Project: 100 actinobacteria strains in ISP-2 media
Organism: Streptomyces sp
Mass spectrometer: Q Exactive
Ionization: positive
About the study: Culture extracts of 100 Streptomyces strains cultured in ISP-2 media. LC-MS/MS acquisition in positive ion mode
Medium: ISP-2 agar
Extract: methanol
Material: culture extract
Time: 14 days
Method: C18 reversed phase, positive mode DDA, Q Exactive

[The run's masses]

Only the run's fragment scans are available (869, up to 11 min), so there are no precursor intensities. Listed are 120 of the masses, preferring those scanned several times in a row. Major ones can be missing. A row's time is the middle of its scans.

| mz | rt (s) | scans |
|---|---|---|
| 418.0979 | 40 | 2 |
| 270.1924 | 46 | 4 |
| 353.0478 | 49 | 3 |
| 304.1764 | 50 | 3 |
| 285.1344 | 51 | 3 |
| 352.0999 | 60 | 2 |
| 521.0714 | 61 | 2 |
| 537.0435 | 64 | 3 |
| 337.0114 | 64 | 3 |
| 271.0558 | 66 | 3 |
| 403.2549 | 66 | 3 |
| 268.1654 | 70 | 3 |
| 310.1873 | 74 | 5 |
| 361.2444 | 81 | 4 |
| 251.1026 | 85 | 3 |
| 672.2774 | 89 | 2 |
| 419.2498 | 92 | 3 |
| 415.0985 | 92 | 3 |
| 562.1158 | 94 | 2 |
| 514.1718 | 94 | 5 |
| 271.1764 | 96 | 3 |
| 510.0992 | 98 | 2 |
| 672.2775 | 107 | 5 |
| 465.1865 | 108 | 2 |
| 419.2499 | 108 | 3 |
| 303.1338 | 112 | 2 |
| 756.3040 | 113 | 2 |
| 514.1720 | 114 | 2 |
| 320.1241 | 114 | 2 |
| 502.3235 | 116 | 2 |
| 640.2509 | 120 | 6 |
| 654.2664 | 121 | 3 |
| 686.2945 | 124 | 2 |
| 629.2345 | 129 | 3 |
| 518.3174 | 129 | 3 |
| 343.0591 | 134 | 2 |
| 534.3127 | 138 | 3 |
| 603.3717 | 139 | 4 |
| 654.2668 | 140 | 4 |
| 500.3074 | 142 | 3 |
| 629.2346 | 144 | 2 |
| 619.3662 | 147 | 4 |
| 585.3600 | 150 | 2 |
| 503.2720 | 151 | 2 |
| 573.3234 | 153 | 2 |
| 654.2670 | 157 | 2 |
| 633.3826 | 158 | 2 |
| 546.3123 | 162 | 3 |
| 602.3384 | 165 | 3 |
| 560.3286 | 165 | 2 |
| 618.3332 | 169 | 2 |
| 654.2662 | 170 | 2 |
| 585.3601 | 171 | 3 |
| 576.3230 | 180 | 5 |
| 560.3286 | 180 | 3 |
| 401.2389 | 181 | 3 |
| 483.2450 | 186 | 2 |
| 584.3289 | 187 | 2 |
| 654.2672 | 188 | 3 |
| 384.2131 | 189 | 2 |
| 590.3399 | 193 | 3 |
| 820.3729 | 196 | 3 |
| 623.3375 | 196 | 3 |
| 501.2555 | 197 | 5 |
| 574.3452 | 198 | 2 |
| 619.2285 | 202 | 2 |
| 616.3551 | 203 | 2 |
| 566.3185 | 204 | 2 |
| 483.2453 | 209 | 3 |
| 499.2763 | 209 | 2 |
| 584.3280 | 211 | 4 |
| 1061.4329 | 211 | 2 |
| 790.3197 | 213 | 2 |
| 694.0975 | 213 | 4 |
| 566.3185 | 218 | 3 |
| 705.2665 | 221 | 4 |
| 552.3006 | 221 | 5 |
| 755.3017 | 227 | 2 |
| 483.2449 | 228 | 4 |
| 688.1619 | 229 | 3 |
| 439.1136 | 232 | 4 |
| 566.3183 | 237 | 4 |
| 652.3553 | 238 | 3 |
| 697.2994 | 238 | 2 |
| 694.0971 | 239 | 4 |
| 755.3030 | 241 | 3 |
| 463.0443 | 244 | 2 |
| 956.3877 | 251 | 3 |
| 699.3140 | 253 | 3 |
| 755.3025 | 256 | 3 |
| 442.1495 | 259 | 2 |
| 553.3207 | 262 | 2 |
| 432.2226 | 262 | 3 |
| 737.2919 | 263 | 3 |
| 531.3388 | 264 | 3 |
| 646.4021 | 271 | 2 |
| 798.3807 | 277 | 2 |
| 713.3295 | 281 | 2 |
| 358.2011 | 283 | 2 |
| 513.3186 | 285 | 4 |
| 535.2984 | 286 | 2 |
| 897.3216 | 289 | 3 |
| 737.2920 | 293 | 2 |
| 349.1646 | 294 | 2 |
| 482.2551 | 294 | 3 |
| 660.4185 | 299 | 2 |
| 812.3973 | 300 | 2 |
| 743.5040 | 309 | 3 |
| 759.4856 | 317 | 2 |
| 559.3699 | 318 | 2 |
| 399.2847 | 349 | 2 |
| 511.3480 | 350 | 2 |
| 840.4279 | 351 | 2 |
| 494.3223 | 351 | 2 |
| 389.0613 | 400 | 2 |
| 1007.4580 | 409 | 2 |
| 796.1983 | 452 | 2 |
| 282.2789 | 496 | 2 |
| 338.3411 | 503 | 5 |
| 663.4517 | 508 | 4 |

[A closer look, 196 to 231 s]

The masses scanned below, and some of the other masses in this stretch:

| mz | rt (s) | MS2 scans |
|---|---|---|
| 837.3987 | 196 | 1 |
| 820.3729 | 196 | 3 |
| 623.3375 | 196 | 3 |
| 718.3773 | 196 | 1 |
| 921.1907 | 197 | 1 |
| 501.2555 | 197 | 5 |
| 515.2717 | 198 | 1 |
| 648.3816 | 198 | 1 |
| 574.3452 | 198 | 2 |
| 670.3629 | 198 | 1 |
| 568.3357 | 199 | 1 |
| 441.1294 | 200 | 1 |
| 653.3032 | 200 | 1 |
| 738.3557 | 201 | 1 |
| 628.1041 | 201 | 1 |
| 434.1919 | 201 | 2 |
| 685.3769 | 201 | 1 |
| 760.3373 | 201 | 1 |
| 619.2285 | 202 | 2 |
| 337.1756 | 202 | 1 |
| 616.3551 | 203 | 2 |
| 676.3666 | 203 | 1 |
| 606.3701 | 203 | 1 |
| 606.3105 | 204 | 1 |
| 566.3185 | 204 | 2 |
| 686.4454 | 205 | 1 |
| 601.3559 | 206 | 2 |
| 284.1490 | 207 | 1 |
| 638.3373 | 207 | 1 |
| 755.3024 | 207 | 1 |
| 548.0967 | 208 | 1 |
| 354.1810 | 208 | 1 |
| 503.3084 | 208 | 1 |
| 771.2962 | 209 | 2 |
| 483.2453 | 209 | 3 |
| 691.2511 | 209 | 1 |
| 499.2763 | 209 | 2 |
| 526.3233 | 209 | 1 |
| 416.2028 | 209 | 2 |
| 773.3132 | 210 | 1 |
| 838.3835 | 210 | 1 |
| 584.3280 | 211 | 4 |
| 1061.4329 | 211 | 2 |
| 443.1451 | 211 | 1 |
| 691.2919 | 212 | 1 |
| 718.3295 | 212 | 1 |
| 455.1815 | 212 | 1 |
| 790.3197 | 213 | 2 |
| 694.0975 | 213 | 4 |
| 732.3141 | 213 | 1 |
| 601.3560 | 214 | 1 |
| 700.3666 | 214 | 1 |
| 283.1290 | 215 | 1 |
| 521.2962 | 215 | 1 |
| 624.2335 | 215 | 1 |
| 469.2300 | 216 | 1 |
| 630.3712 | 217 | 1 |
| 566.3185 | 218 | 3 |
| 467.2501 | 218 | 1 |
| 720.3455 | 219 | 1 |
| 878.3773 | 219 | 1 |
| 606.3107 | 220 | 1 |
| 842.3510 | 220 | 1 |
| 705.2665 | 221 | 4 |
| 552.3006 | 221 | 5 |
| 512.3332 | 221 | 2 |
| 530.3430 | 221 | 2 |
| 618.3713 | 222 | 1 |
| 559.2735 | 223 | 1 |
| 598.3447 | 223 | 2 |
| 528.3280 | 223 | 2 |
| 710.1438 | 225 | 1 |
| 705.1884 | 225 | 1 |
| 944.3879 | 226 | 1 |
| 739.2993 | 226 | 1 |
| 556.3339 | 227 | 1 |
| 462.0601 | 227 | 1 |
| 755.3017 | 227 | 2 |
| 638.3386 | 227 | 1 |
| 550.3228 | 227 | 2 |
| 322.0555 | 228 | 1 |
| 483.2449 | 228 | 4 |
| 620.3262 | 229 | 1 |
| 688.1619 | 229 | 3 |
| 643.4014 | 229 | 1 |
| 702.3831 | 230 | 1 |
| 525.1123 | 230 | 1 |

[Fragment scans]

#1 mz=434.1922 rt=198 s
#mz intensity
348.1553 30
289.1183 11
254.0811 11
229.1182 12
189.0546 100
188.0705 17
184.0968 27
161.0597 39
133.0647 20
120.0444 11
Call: Ion formula C21H28N3O7+; adduct and structure open. Estimated probability 0.99.
Assigned peaks: 348.1553 C17H22N3O5+ (loss of C4H6O2); 289.1183 C15H17N2O4+; 254.0811 C15H12NO3+; 229.1182 C10H17N2O4+; 189.0546 C11H9O3+; 188.0705 C11H10NO2+; 184.0968 C9H14NO3+; 161.0597 C10H9O2+; 133.0647 C9H9O+; 120.0444 C7H6NO+

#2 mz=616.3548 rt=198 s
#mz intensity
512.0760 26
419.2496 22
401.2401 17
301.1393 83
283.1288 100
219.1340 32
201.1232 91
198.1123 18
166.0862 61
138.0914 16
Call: Ion C28H50N5O10+, likely [M+H]+ of C28H49N5O10; structure open. Estimated probability 0.75.
Assigned peaks: 419.2496 C18H35N4O7+; 301.1393 C13H21N2O6+; 283.1288 C13H19N2O5+; 219.1340 C9H19N2O4+; 198.1123 C10H16NO3+; 166.0862 C9H12NO2+; 138.0914 C8H12NO+

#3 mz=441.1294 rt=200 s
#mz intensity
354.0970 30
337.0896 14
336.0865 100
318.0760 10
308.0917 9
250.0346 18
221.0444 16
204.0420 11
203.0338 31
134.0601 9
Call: Ion formula probably C22H21N2O8+. Estimated probability 0.84.
Assigned peaks: 354.0970 C19H16NO6+ (loss of C3H5NO2); 336.0865 C19H14NO5+; 318.0760 C19H12NO4+; 308.0917 C18H14NO4+; 250.0346 C11H8NO6+; 221.0444 C11H9O5+; 204.0420 C11H8O4+•; 203.0338 C11H7O4+; 134.0601 C8H8NO+

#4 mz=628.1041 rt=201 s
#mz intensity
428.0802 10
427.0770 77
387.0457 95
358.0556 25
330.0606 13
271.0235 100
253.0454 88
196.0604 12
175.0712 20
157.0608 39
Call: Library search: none. No formula scored well. Fragments with one fitting formula: 157.0608 C6H9N2O3+.

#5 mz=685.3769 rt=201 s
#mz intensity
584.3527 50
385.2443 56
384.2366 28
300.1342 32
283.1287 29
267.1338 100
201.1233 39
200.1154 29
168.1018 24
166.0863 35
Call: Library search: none. No formula scored well.

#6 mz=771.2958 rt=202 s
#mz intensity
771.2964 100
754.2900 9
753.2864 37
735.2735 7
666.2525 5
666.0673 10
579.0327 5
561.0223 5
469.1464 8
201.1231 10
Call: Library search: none. No formula scored well. Losses from the precursor: H2O to 753.2864, 2 H2O to 735.2735.

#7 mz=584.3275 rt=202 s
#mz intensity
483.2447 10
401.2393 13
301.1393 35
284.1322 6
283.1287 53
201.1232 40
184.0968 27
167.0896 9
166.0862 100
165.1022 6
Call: Ion formula C27H46N5O9+; adduct and structure open. Estimated probability 0.97.
Assigned peaks: 483.2447 C22H35N4O8+; 401.2393 C18H33N4O6+; 301.1393 C13H21N2O6+; 283.1287 C13H19N2O5+; 184.0968 C9H14NO3+; 166.0862 C9H12NO2+; 165.1022 C9H13N2O+

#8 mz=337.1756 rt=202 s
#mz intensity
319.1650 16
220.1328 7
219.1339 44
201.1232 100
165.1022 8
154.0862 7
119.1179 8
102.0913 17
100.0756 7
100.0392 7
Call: [M+H]+ of C17H24N2O5; best candidate, uncertain: legonoxamine B, O=C(O)CCC(=O)NCCCCCN(O)C(=O)Cc1ccccc1. Estimated probability 0.69. Likely class: Benzene and substituted derivatives.
Chance of each structure for C17H24N2O5 [M+H]+: legonoxamine B, O=C(O)CCC(=O)NCCCCCN(O)C(=O)Cc1ccccc1 (0.69); none of these (0.31)
Assigned peaks: 319.1650 C17H23N2O4+ (loss of H2O); 220.1328 C13H18NO2+; 219.1339 C9H19N2O4+; 165.1022 C9H13N2O+; 154.0862 C8H12NO2+; 119.1179 C5H15N2O+; 102.0913 C5H12NO+; 100.0756 C5H10NO+; 100.0392 C4H6NO2+

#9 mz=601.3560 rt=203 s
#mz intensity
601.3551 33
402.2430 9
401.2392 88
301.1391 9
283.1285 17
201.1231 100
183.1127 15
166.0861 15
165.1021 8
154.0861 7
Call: deferrioxamine E, C27H48N6O9, [M+H]+, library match (level 2). SMILES O=C1CCC(=O)N(O)CCCCCNC(=O)CCC(=O)N(O)CCCCCNC(=O)CCC(=O)N(O)CCCCCN1.
Assigned peaks: 601.3551 C27H49N6O9+ precursor; 401.2392 C18H33N4O6+; 283.1285 C13H19N2O5+; 183.1127 C9H15N2O2+; 166.0861 C9H12NO2+; 165.1021 C9H13N2O+; 154.0861 C8H12NO2+

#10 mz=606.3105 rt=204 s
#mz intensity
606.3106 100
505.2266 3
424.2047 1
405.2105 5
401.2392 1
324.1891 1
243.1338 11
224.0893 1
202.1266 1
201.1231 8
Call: Ion formula probably C27H45N5NaO9+. This ion alone may not settle the call. Estimated probability 0.77.
Assigned peaks: 606.3106 C27H45N5NaO9+ precursor; 243.1338 C11H19N2O4+; 224.0893 C9H15NNaO4+

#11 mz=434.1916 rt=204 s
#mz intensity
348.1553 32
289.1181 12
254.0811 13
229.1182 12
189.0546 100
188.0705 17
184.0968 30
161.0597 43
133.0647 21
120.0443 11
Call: Ion formula C21H28N3O7+; adduct and structure open. Estimated probability 0.99.
Assigned peaks: 348.1553 C17H22N3O5+ (loss of C4H6O2); 289.1181 C15H17N2O4+; 254.0811 C15H12NO3+; 229.1182 C10H17N2O4+; 189.0546 C11H9O3+; 188.0705 C11H10NO2+; 184.0968 C9H14NO3+; 161.0597 C10H9O2+; 133.0647 C9H9O+; 120.0443 C7H6NO+

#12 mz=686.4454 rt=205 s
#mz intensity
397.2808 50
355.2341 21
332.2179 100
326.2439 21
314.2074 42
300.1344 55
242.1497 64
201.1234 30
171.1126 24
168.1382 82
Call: Ion formula probably C32H60N7O9+. Estimated probability 0.81.
Assigned peaks: 326.2439 C17H32N3O3+; 300.1344 C16H18N3O3+; 242.1497 C11H20N3O3+; 171.1126 C8H15N2O2+; 168.1382 C10H18NO+

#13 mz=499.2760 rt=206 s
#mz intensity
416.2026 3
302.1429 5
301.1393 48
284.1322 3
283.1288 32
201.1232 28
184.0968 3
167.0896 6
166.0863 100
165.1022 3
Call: Ion formula probably C23H39N4O8+. Estimated probability 0.56.
Assigned peaks: 301.1393 C13H21N2O6+; 283.1288 C13H19N2O5+; 166.0863 C9H12NO2+

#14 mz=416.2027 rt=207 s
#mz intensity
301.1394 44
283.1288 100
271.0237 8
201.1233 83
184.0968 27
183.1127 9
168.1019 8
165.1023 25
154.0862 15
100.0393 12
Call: Ion C18H30N3O8+, likely [M+H]+ of C18H29N3O8; structure open. Estimated probability 0.76.
Assigned peaks: 301.1394 C13H21N2O6+; 283.1288 C13H19N2O5+; 184.0968 C9H14NO3+; 183.1127 C9H15N2O2+; 168.1019 C9H14NO2+; 165.1023 C9H13N2O+; 154.0862 C8H12NO2+; 100.0393 C4H6NO2+

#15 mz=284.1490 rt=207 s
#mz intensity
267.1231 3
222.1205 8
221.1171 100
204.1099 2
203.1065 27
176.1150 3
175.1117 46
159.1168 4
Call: Ion formula probably C14H22NO5+. Estimated probability 0.87.
Assigned peaks: 221.1171 C13H17O3+ (loss of CH5NO2); 203.1065 C13H15O2+; 175.1117 C12H15O+; 159.1168 C12H15+

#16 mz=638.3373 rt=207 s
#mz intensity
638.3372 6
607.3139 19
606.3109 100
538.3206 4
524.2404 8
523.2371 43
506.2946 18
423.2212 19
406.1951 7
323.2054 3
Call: Elutes with scan 2, and together they fit one molecule, C28H49N5O10, as [M+H]+ there and [M+Na]+ here. That would make the ion C28H49N5NaO10+.
Assigned peaks: 638.3372 C28H49N5NaO10+ precursor; 606.3109 C27H45N5NaO9+ (loss of CH4O); 523.2371 C22H36N4NaO9+; 506.2946 C23H41N5NaO6+

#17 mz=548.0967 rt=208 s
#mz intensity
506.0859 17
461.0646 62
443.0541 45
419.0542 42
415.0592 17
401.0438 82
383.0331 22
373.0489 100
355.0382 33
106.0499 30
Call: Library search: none. Formula candidates: C23H22N3O11S+ 0.19; C24H23NO12P+ 0.17. Losses from the precursor: C2H2O to 506.0859, C5H7NO3 to 419.0542. Fragments with one fitting formula: 106.0499 C3H8NO3+.

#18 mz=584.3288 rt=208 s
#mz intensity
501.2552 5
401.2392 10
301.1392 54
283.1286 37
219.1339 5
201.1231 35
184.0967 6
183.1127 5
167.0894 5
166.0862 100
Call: Ion formula C27H46N5O9+; adduct and structure open. Estimated probability 0.97.
Assigned peaks: 501.2552 C22H37N4O9+ (loss of C5H9N); 401.2392 C18H33N4O6+; 301.1392 C13H21N2O6+; 283.1286 C13H19N2O5+; 219.1339 C9H19N2O4+; 184.0967 C9H14NO3+; 183.1127 C9H15N2O2+; 166.0862 C9H12NO2+

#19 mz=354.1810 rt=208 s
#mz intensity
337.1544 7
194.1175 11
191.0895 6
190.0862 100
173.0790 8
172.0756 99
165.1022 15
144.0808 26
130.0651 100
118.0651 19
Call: Ion C20H24N3O3+, likely [M+H]+ of C20H23N3O3; structure open. Estimated probability 0.81.
Assigned peaks: 337.1544 C20H21N2O3+ (loss of NH3); 194.1175 C11H16NO2+; 190.0862 C11H12NO2+; 172.0756 C11H10NO+; 165.1022 C9H13N2O+; 144.0808 C10H10N+; 130.0651 C9H8N+; 118.0651 C8H8N+

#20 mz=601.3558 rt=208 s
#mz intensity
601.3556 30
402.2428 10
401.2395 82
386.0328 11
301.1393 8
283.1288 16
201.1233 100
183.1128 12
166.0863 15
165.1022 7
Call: [M+H]+ of deferrioxamine E (C27H48N6O9); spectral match. O=C1CCC(=O)N(O)CCCCCNC(=O)CCC(=O)N(O)CCCCCNC(=O)CCC(=O)N(O)CCCCCN1.
Assigned peaks: 601.3556 C27H49N6O9+ precursor; 401.2395 C18H33N4O6+; 183.1128 C9H15N2O2+; 166.0863 C9H12NO2+; 165.1022 C9H13N2O+

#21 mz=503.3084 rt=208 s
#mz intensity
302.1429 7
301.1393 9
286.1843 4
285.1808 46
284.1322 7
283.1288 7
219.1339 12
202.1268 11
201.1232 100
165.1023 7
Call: [M+H]+ of C23H42N4O8; a weak lead is tenacibactin C, CC(C)CC(=O)N(O)CCCCCNC(=O)CCC(=O)N(O)CCCCCNC(=O)CCC(=O)O or something close to it. Estimated probability 0.61.
Assigned peaks: 301.1393 C13H21N2O6+; 285.1808 C14H25N2O4+; 283.1288 C13H19N2O5+; 219.1339 C9H19N2O4+; 165.1023 C9H13N2O+

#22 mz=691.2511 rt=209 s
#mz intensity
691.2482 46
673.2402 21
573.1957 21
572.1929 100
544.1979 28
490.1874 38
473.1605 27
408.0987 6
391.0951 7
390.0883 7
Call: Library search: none. Formula candidates: C33H40FN2O13+ 0.70; C36H39N2O12+ 0.25. If right, neutral C33H39FN2O13, [M+H]+. Assuming C33H40FN2O13+: fragment formulas: 673.2402 C33H38FN2O12+, 473.1605 C25H26FO8+, 391.0951 C18H16FN2O7+. Losses from the precursor: H2O to 673.2402.

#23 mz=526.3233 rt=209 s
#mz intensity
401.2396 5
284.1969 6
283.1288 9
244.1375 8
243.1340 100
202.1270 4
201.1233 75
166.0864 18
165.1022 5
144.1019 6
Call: Ion formula probably C25H44N5O7+. This scan alone may not settle the call. Estimated probability 0.70.
Assigned peaks: 401.2396 C18H33N4O6+; 284.1969 C14H26N3O3+; 283.1288 C13H19N2O5+; 243.1340 C11H19N2O4+; 166.0864 C9H12NO2+; 165.1022 C9H13N2O+; 144.1019 C7H14NO2+

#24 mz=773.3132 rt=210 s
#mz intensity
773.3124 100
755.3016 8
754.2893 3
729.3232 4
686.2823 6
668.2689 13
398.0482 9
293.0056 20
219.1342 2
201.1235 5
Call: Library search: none. No formula scored well. Losses from the precursor: H2O to 755.3016, CO2 to 729.3232.

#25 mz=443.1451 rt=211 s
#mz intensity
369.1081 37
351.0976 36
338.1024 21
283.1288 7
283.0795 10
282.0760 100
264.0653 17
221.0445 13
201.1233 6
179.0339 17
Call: Ion formula probably C22H23N2O8+. Estimated probability 0.61.
Assigned peaks: 369.1081 C19H17N2O6+ (loss of C3H6O2); 351.0976 C19H15N2O5+ (loss of C3H8O3); 338.1024 C19H16NO5+; 282.0760 C16H12NO4+; 264.0653 C16H10NO3+; 221.0445 C11H9O5+; 179.0339 C9H7O4+

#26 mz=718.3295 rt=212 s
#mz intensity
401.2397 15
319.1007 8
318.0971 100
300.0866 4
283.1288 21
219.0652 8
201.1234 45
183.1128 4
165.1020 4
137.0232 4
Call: Ion formula probably C34H48N5O12+. Estimated probability 0.60.
Assigned peaks: 283.1288 C13H19N2O5+; 219.0652 C12H11O4+; 165.1020 C9H13N2O+

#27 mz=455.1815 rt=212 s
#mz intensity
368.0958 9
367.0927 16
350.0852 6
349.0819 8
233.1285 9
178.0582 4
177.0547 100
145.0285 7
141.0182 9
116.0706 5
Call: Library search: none. Formula candidates: C24H27N2O7+ 0.33.

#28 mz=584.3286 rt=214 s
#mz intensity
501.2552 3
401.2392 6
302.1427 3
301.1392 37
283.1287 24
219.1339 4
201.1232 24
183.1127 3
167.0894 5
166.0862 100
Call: Ion formula C27H46N5O9+; adduct and structure open. Estimated probability 0.97.
Assigned peaks: 401.2392 C18H33N4O6+; 301.1392 C13H21N2O6+; 283.1287 C13H19N2O5+; 166.0862 C9H12NO2+

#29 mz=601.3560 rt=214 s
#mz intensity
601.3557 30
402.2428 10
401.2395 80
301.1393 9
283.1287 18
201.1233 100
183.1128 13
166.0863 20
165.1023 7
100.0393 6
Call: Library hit: deferrioxamine E; C27H48N6O9; [M+H]+; O=C1CCC(=O)N(O)CCCCCNC(=O)CCC(=O)N(O)CCCCCNC(=O)CCC(=O)N(O)CCCCCN1.
Assigned peaks: 601.3557 C27H49N6O9+ precursor; 401.2395 C18H33N4O6+; 183.1128 C9H15N2O2+; 166.0863 C9H12NO2+; 165.1023 C9H13N2O+; 100.0393 C4H6NO2+

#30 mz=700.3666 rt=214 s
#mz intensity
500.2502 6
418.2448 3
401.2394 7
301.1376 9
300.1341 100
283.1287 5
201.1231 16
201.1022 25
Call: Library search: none. No formula scored well.

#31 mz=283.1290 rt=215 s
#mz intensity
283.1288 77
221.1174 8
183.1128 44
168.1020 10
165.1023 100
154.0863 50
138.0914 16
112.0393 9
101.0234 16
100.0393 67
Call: Ion formula C13H19N2O5+; adduct and structure open. Estimated probability 0.97.
Assigned peaks: 283.1288 C13H19N2O5+ precursor; 183.1128 C9H15N2O2+; 168.1020 C9H14NO2+; 165.1023 C9H13N2O+; 154.0863 C8H12NO2+; 138.0914 C8H12NO+; 112.0393 C5H6NO2+; 101.0234 C4H5O3+; 100.0393 C4H6NO2+

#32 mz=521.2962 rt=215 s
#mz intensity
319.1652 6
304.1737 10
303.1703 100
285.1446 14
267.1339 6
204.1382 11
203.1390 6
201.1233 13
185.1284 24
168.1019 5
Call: Ion C26H41N4O7+, likely [M+H]+ of C26H40N4O7; structure open. This scan alone may not settle the call. Estimated probability 0.74.
Assigned peaks: 319.1652 C17H23N2O4+; 303.1703 C17H23N2O3+; 285.1446 C13H21N2O5+; 267.1339 C13H19N2O4+; 204.1382 C13H18NO+; 203.1390 C9H19N2O3+; 185.1284 C9H17N2O2+; 168.1019 C9H14NO2+

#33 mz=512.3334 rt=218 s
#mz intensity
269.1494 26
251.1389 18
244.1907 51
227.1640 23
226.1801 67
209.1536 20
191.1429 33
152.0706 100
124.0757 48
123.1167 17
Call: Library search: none. Formula candidates: C26H46N3O7+ 0.17. Fragments with one fitting formula: 124.0757 C7H10NO+, 123.1167 C9H15+.

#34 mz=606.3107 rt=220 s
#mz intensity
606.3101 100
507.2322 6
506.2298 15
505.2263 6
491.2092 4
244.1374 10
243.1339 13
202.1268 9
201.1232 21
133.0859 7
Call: Ion formula C27H45N5NaO9+; adduct and structure open. This ion alone may not settle the call. Estimated probability 0.94.
Assigned peaks: 606.3101 C27H45N5NaO9+ precursor; 505.2263 C22H34N4NaO8+; 491.2092 C21H32N4NaO8+; 244.1374 C7H19N5NaO3+; 243.1339 C11H19N2O4+; 133.0859 C6H13O3+

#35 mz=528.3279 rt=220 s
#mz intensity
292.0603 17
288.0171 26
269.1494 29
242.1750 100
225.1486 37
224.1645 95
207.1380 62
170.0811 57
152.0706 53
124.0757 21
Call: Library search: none. Formula candidates: C26H46N3O8+ 0.16.

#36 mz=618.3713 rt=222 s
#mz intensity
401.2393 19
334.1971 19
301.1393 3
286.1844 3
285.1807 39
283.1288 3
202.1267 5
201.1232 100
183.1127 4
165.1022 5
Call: Ion C28H52N5O10+, likely [M+H]+ of C28H51N5O10; structure open. Estimated probability 0.99.
Chance of each structure for C28H51N5O10 [M+H]+: CC(C)CC(=O)N(O)CCCCCNC(=O)CCC(=O)N(O)CCCCCNC(=O)CCC(=O)N(O)CCCCC(=O)O (in silico) (0.24); none of these (0.76)
Assigned peaks: 334.1971 C14H28N3O6+; 285.1807 C14H25N2O4+; 165.1022 C9H13N2O+

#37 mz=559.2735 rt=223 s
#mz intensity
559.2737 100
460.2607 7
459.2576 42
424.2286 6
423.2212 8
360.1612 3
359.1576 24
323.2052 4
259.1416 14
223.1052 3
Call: [M+Na]+ of C26H40N4O8; probably O=C(O)CCC(=O)NCCCCCN(O)C(=O)CCC(=O)NCCCCCN(O)C(=O)Cc1ccccc1 or a near isomer. This ion alone may not settle the call. Estimated probability 0.73.
Assigned peaks: 559.2737 C26H40N4NaO8+ precursor; 459.2576 C22H36N4NaO5+; 423.2212 C18H32N4NaO6+; 259.1416 C13H20N2NaO2+; 223.1052 C9H16N2NaO3+

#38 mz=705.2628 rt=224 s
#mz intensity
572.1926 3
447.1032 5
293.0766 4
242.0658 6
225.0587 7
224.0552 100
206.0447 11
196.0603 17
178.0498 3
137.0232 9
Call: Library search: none. Formula candidates: C35H40F3N2O10+ 0.81. If right, neutral C35H39F3N2O10, [M+H]+. Assuming C35H40F3N2O10+: peaks explained: 224.0552 C10H10NO5+, 206.0447 C10H8NO4+, 196.0603 C9H10NO4+, 137.0232 C7H5O3+.

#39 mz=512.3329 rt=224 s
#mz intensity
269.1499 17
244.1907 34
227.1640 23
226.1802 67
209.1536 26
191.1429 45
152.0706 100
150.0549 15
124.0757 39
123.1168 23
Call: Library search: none. Formula candidates: C26H46N3O7+ 0.28. Fragments with one fitting formula: 123.1168 C9H15+.

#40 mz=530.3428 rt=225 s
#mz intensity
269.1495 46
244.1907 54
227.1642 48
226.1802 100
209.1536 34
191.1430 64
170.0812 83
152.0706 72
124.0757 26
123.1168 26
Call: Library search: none. No formula scored well. Fragments with one fitting formula: 152.0706 C8H10NO2+, 123.1168 C9H15+.

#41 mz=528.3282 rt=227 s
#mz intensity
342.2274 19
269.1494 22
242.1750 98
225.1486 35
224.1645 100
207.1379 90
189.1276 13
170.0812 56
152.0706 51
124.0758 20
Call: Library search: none. Formula candidates: C26H46N3O8+ 0.27. Fragments with one fitting formula: 124.0758 C7H10NO+.

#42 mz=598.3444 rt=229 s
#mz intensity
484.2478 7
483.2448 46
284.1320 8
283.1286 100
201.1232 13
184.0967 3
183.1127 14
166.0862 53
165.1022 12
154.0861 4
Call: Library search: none. No formula scored well.

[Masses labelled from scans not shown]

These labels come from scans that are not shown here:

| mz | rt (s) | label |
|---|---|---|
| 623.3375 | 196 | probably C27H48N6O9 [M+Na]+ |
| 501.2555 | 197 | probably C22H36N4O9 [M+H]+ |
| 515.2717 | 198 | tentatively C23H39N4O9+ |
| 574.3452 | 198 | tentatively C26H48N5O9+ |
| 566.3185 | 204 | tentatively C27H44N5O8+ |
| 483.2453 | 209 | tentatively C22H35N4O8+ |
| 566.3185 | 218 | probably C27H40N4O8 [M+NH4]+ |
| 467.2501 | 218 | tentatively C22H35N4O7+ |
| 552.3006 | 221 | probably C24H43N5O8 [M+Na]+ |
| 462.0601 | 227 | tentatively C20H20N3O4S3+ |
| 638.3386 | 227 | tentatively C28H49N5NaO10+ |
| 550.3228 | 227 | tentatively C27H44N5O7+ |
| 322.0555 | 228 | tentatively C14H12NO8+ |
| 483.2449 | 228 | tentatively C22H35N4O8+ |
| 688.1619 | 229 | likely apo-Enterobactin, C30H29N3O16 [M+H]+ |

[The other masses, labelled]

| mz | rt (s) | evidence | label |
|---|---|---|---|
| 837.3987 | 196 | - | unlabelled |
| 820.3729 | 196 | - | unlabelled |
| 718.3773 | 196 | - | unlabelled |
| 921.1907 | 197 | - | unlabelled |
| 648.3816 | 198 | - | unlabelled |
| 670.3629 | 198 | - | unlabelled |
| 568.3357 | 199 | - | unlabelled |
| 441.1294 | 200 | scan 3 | tentatively C22H21N2O8+ |
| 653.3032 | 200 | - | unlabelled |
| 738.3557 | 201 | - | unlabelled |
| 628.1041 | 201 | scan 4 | unlabelled |
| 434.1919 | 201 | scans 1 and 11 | C21H28N3O7+ |
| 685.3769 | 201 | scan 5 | unlabelled |
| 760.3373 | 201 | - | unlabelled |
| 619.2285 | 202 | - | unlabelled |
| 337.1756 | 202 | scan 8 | tentatively legonoxamine B, C17H24N2O5 [M+H]+ |
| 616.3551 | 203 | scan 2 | probably C28H49N5O10 [M+H]+ |
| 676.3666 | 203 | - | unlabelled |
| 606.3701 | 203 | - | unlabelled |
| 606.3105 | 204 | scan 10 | tentatively C27H45N5NaO9+ |
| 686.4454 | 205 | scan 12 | tentatively C32H60N7O9+ |
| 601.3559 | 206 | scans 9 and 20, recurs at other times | putatively deferrioxamine E, C27H48N6O9 [M+H]+ (perhaps background, or a peak's tail) |
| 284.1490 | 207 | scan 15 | tentatively C14H22NO5+ |
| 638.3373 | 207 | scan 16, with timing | probably [M+Na]+ of the molecule that gives 616.3551 (C28H49N5O10) |
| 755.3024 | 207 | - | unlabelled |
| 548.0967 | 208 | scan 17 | unlabelled |
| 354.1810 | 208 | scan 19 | probably C20H23N3O3 [M+H]+ |
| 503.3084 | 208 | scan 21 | tentatively tenacibactin C or an isomer, C23H42N4O8 [M+H]+ |
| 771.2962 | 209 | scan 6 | unlabelled |
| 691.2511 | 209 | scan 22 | unlabelled |
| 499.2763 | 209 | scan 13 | tentatively C23H39N4O8+ |
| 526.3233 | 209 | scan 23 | tentatively C25H44N5O7+ |
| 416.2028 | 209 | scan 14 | probably C18H29N3O8 [M+H]+ |
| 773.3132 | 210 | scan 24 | unlabelled |
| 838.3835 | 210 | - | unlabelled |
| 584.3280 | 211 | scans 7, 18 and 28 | C27H46N5O9+ |
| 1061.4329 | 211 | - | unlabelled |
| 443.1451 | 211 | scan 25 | tentatively C22H23N2O8+ |
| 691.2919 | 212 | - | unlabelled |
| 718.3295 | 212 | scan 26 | tentatively C34H48N5O12+ |
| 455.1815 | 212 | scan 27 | unlabelled |
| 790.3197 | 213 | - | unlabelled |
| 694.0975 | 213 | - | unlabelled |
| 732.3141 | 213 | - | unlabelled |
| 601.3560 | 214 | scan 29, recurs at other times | putatively deferrioxamine E, C27H48N6O9 [M+H]+ (perhaps background, or a peak's tail) |
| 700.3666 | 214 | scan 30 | unlabelled |
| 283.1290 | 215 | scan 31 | C13H19N2O5+ |
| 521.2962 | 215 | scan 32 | probably C26H40N4O7 [M+H]+ |
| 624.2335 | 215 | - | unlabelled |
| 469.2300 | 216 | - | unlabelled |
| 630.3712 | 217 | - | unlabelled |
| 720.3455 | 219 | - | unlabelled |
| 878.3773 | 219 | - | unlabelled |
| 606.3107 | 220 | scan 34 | probably C27H45N5NaO9+ |
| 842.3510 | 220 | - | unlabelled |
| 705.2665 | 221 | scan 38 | unlabelled |
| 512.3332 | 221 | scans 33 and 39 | unlabelled |
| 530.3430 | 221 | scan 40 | unlabelled |
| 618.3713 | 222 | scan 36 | probably C28H51N5O10 [M+H]+ |
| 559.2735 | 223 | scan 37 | likely O=C(O)CCC(=O)NCCCCCN(O)C(=O)CCC(=O)NCCCCCN(O)C(=O)Cc1ccccc1 or an isomer, C26H40N4O8 [M+Na]+ |
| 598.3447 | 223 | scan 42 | unlabelled |
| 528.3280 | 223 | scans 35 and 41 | unlabelled |
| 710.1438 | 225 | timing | probably [M+Na]+ of the molecule that gives 688.1619 (likely apo-Enterobactin) |
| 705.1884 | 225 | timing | probably [M+NH4]+ of the molecule that gives 688.1619 (likely apo-Enterobactin) |
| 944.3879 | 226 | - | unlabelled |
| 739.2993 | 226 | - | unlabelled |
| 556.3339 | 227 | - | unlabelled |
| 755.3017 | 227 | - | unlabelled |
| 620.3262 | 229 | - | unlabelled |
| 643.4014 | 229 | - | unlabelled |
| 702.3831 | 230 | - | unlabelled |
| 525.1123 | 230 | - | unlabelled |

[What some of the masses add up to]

- At 203 s, 2 masses probably come from one molecule, C28H49N5O10: 616.3551 [M+H]+ and 638.3373 [M+Na]+.
- At 229 s, 3 masses probably come from one molecule, likely apo-Enterobactin (C30H29N3O16): 688.1619 [M+H]+, 710.1438 [M+Na]+ and 705.1884 [M+NH4]+.